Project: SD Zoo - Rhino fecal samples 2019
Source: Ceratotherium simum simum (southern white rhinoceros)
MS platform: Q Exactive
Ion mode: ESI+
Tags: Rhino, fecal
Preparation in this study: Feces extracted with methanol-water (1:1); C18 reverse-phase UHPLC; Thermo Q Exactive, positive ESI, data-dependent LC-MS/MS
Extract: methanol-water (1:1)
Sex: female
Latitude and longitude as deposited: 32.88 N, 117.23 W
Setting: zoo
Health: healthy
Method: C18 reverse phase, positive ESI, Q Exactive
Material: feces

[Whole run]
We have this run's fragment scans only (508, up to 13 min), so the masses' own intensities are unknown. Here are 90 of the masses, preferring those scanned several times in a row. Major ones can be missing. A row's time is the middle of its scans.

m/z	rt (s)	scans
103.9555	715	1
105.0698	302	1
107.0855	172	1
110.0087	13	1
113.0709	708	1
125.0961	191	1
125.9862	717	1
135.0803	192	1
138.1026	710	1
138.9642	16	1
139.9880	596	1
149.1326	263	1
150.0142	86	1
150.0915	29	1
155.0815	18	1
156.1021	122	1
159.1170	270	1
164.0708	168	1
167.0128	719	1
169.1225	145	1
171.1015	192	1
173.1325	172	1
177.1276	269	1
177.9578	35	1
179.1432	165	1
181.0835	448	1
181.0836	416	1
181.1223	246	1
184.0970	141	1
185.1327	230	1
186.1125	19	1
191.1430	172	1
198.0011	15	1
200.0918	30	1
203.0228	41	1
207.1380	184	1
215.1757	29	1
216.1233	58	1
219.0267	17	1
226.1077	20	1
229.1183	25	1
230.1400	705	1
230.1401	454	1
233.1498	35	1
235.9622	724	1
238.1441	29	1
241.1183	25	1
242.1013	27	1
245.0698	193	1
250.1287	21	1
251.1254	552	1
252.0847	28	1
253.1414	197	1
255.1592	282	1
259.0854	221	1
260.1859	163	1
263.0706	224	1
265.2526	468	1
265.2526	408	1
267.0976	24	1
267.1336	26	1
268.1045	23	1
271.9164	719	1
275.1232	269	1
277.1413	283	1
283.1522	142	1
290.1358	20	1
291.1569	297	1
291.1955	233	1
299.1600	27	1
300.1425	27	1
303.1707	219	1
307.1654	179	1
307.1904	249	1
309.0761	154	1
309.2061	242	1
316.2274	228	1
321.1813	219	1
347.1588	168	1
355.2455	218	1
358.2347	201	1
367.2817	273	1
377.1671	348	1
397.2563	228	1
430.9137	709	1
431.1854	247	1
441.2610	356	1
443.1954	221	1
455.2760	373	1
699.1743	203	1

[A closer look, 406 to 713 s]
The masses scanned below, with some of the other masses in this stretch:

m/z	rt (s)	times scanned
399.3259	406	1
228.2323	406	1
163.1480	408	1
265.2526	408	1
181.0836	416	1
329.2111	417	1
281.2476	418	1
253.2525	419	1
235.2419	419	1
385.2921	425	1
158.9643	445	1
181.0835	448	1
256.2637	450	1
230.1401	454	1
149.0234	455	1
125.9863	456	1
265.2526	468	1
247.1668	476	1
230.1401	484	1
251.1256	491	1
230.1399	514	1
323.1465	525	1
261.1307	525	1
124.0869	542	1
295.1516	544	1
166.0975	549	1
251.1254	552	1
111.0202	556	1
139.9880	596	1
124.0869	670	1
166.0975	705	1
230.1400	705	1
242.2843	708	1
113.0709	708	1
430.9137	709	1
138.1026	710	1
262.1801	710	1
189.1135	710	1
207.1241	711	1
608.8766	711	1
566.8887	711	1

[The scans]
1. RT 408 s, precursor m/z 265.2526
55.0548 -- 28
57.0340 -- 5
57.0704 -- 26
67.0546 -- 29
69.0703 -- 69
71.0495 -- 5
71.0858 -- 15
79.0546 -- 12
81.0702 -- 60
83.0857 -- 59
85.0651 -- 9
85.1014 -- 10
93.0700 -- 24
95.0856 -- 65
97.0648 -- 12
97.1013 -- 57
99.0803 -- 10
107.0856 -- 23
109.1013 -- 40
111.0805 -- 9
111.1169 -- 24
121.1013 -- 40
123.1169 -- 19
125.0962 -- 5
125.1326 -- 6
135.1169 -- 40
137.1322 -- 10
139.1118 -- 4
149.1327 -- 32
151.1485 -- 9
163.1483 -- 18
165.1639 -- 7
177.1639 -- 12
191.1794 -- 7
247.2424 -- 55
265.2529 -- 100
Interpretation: C18H34O2, seen as [M+H-H2O]+: FA 18:1.
Annotated peaks: 265.2529 precursor; 247.2424 C18H31+; 191.1794 C14H23+; 177.1639 C13H21+; 165.1639 C12H21+; 163.1483 C12H19+; 151.1485 C11H19+; 149.1327 C11H17+; 139.1118 C9H15O+; 137.1322 C10H17+; 135.1169 C10H15+; 125.1326 C9H17+; 125.0962 C8H13O+; 123.1169 C9H15+; 121.1013 C9H13+; 111.1169 C8H15+; 111.0805 C7H11O+; 109.1013 C8H13+; 107.0856 C8H11+; 99.0803 C6H11O+; 97.1013 C7H13+; 97.0648 C6H9O+; 95.0856 C7H11+; 93.0700 C7H9+; 85.1014 C6H13+; 85.0651 C5H9O+; 83.0857 C6H11+; 81.0702 C6H9+; 79.0546 C6H7+; 71.0858 C5H11+; 71.0495 C4H7O+; 69.0703 C5H9+; 67.0546 C5H7+; 57.0704 C4H9+; 57.0340 C3H5O+; 55.0548 C4H7+

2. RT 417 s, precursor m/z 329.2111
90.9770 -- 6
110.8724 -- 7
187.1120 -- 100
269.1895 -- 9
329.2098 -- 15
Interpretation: Ion formula C21H29O3+; adduct and structure open.
Possible structures for C21H28O3 [M+H]+ (probability): CCc1c(C)ccc2c1C(=O)CC1C(C)(CC(=O)O)CCCC21C 8%; COC=C1CC2(C)C(=O)CCC2C2C(C)C=C3CC(=O)CCC3C12 3%; not listed 89%
Annotated peaks: 329.2098 precursor; 269.1895 C19H25O+; 187.1120 C13H15O+

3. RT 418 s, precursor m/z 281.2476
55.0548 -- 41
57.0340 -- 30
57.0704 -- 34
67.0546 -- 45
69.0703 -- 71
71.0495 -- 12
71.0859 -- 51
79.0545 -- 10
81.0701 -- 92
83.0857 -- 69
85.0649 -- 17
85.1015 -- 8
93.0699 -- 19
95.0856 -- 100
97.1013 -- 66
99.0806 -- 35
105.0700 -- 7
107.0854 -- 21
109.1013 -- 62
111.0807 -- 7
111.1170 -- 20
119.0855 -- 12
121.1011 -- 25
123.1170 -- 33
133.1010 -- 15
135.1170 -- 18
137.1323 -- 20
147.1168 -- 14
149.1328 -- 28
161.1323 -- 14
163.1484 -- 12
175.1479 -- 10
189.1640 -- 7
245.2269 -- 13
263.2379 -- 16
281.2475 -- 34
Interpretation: Ion formula C18H33O2+; adduct and structure open. Class: Fatty Acyls.
Annotated peaks: 281.2475 precursor; 263.2379 C18H31O+; 245.2269 C18H29+; 163.1484 C12H19+; 149.1328 C11H17+; 147.1168 C11H15+; 137.1323 C10H17+; 135.1170 C10H15+; 133.1010 C10H13+; 123.1170 C9H15+; 121.1011 C9H13+; 119.0855 C9H11+; 111.1170 C8H15+; 111.0807 C7H11O+; 109.1013 C8H13+; 107.0854 C8H11+; 105.0700 C8H9+; 99.0806 C6H11O+; 97.1013 C7H13+; 95.0856 C7H11+; 93.0699 C7H9+; 85.1015 C6H13+; 85.0649 C5H9O+; 83.0857 C6H11+; 81.0701 C6H9+; 79.0545 C6H7+; 71.0859 C5H11+; 71.0495 C4H7O+; 69.0703 C5H9+; 67.0546 C5H7+; 57.0704 C4H9+; 57.0340 C3H5O+; 55.0548 C4H7+

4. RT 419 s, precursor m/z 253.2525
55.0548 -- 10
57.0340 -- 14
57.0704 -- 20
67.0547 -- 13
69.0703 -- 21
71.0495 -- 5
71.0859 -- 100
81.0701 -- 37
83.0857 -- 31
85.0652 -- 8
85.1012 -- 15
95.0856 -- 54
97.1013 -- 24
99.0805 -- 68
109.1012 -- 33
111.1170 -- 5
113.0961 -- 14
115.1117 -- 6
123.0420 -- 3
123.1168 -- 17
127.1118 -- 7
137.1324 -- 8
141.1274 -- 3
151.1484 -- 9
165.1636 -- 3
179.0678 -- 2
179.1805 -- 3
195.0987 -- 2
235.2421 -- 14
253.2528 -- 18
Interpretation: Ion formula C17H33O+; adduct and structure open.
Annotated peaks: 253.2528 precursor; 235.2421 C17H31+; 151.1484 C11H19+; 137.1324 C10H17+; 127.1118 C8H15O+; 123.1168 C9H15+; 115.1117 C7H15O+; 113.0961 C7H13O+; 111.1170 C8H15+; 109.1012 C8H13+; 99.0805 C6H11O+; 97.1013 C7H13+; 95.0856 C7H11+; 85.1012 C6H13+; 85.0652 C5H9O+; 83.0857 C6H11+; 81.0701 C6H9+; 71.0859 C5H11+; 71.0495 C4H7O+; 69.0703 C5H9+; 67.0547 C5H7+; 57.0704 C4H9+; 57.0340 C3H5O+; 55.0548 C4H7+

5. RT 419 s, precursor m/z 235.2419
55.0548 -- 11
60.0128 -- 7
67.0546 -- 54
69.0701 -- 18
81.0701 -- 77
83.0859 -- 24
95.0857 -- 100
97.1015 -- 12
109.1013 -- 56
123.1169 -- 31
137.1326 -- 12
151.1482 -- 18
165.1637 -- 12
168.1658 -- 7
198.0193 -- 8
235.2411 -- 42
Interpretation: Ion formula C17H31+; adduct and structure open.
Possible structures (probability): heptadeca-8,10-dien-7-ol, CCCCCCC=CC=CC(O)CCCCCC as [M+H-H2O]+ 7%; heptadeca-9,11-dien-8-ol, CCCCCC=CC=CC(O)CCCCCCC as [M+H-H2O]+ 7%; heptadeca-7,9-dien-6-ol, CCCCCCCC=CC=CC(O)CCCCC as [M+H-H2O]+ 7%; 3Z,6Z,9Z-Heptadecatriene, CCC=CCC=CCC=CCCCCCCC as [M+H]+ 7%; not listed 72%
Annotated peaks: 235.2411 precursor; 165.1637 C12H21+; 151.1482 C11H19+; 137.1326 C10H17+; 123.1169 C9H15+; 109.1013 C8H13+; 97.1015 C7H13+; 95.0857 C7H11+; 83.0859 C6H11+; 81.0701 C6H9+; 69.0701 C5H9+; 67.0546 C5H7+; 55.0548 C4H7+

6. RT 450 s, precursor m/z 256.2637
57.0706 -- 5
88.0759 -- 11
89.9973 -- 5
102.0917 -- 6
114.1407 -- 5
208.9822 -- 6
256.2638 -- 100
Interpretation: C16H34NO+; most likely C16H33NO as [M+H]+. No structure assigned.
Possible structures for C16H33NO [M+H]+ (probability): 4-Dodecylmorpholine, CCCCCCCCCCCCN1CCOCC1 28%; Palmitamide, CCCCCCCCCCCCCCCC(N)=O 7%; not listed 65%
Annotated peaks: 256.2638 precursor; 102.0917 C5H12NO+; 88.0759 C4H10NO+; 57.0706 C4H9+

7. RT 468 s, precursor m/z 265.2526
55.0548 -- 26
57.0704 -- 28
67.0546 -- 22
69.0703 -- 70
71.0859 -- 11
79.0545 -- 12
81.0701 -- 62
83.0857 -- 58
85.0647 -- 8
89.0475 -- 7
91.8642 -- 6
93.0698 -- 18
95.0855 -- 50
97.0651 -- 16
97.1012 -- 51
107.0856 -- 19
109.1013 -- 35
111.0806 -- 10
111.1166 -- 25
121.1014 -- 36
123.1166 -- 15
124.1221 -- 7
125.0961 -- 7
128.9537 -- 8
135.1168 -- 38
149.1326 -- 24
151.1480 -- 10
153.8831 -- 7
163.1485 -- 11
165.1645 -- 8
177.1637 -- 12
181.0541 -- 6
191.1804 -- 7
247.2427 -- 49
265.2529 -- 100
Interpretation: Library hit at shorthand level: FA 18:1 | C18H34O2 | [M+H-H2O]+. The chain is known only by its carbons and double bonds.
Annotated peaks: 265.2529 precursor; 247.2427 C18H31+; 191.1804 C14H23+; 177.1637 C13H21+; 165.1645 C12H21+; 163.1485 C12H19+; 151.1480 C11H19+; 149.1326 C11H17+; 135.1168 C10H15+; 125.0961 C8H13O+; 123.1166 C9H15+; 121.1014 C9H13+; 111.1166 C8H15+; 111.0806 C7H11O+; 109.1013 C8H13+; 107.0856 C8H11+; 97.1012 C7H13+; 97.0651 C6H9O+; 95.0855 C7H11+; 93.0698 C7H9+; 85.0647 C5H9O+; 83.0857 C6H11+; 81.0701 C6H9+; 79.0545 C6H7+; 71.0859 C5H11+; 69.0703 C5H9+; 67.0546 C5H7+; 57.0704 C4H9+; 55.0548 C4H7+

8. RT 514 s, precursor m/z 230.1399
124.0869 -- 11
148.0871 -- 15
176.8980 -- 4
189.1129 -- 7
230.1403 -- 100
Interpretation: Ion formula C12H16N5+; adduct and structure open.
Annotated peaks: 230.1403 precursor; 189.1129 C10H13N4+; 148.0871 C8H10N3+; 124.0869 C6H10N3+

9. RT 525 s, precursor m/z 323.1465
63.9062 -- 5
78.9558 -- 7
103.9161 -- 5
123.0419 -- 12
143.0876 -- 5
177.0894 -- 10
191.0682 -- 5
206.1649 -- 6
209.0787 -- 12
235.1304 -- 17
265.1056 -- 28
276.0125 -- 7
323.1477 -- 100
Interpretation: C15H24NaO6+; most likely C15H24O6 as [M+Na]+. No structure assigned.
Annotated peaks: 323.1477 precursor; 265.1056 C12H18NaO5+; 235.1304 C12H20NaO3+; 209.0787 C9H14NaO4+; 191.0682 C9H12NaO3+; 177.0894 C9H14NaO2+; 123.0419 C5H8NaO2+

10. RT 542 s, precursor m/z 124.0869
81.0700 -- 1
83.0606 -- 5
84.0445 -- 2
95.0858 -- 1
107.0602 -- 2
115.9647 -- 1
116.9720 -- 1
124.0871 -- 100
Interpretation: Ion formula C6H10N3+; adduct and structure open.
Annotated peaks: 124.0871 precursor; 107.0602 C6H7N2+; 83.0606 C4H7N2+

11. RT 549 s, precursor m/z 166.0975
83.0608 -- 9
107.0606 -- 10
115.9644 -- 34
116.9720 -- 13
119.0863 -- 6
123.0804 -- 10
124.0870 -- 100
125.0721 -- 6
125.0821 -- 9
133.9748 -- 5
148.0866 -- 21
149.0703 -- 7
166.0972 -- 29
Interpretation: C8H12N3O+; most likely C8H11N3O as [M+H]+. No structure assigned.
Annotated peaks: 166.0972 precursor; 149.0703 C8H9N2O+; 148.0866 C8H10N3+; 124.0870 C6H10N3+; 107.0606 C6H7N2+; 83.0608 C4H7N2+

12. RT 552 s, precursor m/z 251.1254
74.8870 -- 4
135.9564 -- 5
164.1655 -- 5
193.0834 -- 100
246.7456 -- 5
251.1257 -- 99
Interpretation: Ion formula C12H20NaO4+; adduct and structure open.
Annotated peaks: 251.1257 precursor; 193.0834 C9H14NaO3+

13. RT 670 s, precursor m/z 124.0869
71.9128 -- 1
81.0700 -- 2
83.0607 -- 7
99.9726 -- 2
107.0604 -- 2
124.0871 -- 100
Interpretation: Ion formula C6H10N3+; adduct and structure open.
Annotated peaks: 124.0871 precursor; 107.0604 C6H7N2+; 83.0607 C4H7N2+

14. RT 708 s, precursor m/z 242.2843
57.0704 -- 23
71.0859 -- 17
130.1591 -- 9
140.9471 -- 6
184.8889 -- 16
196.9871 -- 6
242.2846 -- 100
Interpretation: Ion formula C16H36N+; adduct and structure open.
Annotated peaks: 242.2846 precursor; 130.1591 C8H20N+; 71.0859 C5H11+; 57.0704 C4H9+

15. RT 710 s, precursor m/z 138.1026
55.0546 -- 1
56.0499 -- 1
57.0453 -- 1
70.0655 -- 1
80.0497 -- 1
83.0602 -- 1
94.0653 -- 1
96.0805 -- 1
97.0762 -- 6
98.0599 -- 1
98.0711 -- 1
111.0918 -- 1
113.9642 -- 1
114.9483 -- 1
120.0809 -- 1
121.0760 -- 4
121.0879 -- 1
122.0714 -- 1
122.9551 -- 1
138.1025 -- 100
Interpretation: Ion formula C7H12N3+; adduct and structure open.
Annotated peaks: 138.1025 precursor; 122.0714 C6H8N3+; 121.0760 C7H9N2+; 111.0918 C6H11N2+; 98.0711 C4H8N3+; 97.0762 C5H9N2+; 96.0805 C6H10N+; 94.0653 C6H8N+; 83.0602 C4H7N2+; 80.0497 C5H6N+; 70.0655 C4H8N+; 57.0453 C2H5N2+; 56.0499 C3H6N+; 55.0546 C4H7+

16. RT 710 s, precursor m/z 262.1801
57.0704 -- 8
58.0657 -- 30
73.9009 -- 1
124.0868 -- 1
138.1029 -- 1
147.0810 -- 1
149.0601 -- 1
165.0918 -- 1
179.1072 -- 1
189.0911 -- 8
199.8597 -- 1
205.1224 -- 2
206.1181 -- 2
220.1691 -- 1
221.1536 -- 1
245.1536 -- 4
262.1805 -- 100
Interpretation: Ion formula C16H24NO2+; adduct and structure open.
Annotated peaks: 262.1805 precursor; 245.1536 C16H21O2+; 220.1691 C14H22NO+; 206.1181 C12H16NO2+; 205.1224 C13H17O2+; 189.0911 C12H13O2+; 147.0810 C10H11O+; 58.0657 C3H8N+; 57.0704 C4H9+

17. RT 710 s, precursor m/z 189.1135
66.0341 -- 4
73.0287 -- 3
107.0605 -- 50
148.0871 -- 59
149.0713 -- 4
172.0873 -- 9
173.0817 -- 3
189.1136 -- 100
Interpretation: Ion formula C10H13N4+; adduct and structure open.
Annotated peaks: 189.1136 precursor; 173.0817 C9H9N4+; 172.0873 C10H10N3+; 148.0871 C8H10N3+; 107.0605 C6H7N2+; 66.0341 C4H4N+

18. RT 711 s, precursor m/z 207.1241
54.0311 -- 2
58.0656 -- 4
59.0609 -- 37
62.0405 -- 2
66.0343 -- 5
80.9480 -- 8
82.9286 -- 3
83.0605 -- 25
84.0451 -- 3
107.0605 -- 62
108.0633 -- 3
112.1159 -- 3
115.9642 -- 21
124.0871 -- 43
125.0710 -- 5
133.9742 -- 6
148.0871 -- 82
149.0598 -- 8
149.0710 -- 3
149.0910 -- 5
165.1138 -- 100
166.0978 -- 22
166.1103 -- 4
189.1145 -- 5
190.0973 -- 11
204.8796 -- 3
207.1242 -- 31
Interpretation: C10H15N4O+; most likely C10H14N4O as [M+H]+. No structure assigned.
Annotated peaks: 207.1242 precursor; 190.0973 C10H12N3O+; 189.1145 C10H13N4+; 166.0978 C8H12N3O+; 165.1138 C8H13N4+; 148.0871 C8H10N3+; 125.0710 C6H9N2O+; 124.0871 C6H10N3+; 107.0605 C6H7N2+; 83.0605 C4H7N2+; 66.0343 C4H4N+; 59.0609 C2H7N2+; 58.0656 C3H8N+

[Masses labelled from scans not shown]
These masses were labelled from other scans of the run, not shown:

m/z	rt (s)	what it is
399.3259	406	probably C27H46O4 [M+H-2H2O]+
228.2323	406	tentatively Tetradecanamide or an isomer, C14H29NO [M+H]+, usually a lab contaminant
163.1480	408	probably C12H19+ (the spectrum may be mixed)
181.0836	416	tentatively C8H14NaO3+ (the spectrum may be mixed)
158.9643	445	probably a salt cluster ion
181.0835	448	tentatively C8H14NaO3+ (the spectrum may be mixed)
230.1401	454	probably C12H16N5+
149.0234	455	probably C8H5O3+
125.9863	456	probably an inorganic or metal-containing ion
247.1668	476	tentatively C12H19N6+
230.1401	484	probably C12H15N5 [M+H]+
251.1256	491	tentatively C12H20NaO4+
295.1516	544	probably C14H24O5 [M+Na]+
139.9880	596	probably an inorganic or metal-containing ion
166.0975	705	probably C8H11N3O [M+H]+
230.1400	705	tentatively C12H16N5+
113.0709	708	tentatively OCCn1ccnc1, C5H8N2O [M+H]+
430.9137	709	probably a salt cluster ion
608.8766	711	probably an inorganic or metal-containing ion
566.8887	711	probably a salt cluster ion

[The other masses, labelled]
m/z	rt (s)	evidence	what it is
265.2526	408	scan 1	putatively FA 18:1, C18H34O2 [M+H-H2O]+
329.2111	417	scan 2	C21H29O3+
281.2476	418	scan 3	C18H33O2+
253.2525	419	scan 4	C17H33O+
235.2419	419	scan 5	C17H31+
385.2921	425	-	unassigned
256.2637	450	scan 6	probably C16H33NO [M+H]+
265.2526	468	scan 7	putatively FA 18:1, C18H34O2 [M+H-H2O]+
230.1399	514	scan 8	C12H16N5+
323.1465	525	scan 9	probably C15H24O6 [M+Na]+
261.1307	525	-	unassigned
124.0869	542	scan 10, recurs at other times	C6H10N3+ (perhaps background, or a peak's tail)
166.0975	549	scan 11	probably C8H11N3O [M+H]+
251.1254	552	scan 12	C12H20NaO4+
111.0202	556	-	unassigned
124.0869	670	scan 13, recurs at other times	C6H10N3+ (perhaps background, or a peak's tail)
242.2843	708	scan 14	C16H36N+
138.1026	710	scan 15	C7H12N3+
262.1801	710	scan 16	C16H24NO2+
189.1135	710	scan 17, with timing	probably [M+H-H2O]+ of the molecule that gives 207.1241 (C10H14N4O)
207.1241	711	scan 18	probably C10H14N4O [M+H]+

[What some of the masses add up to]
- At 711 s, 2 masses probably come from one molecule, C10H14N4O: 207.1241 [M+H]+ and 189.1135 [M+H-H2O]+.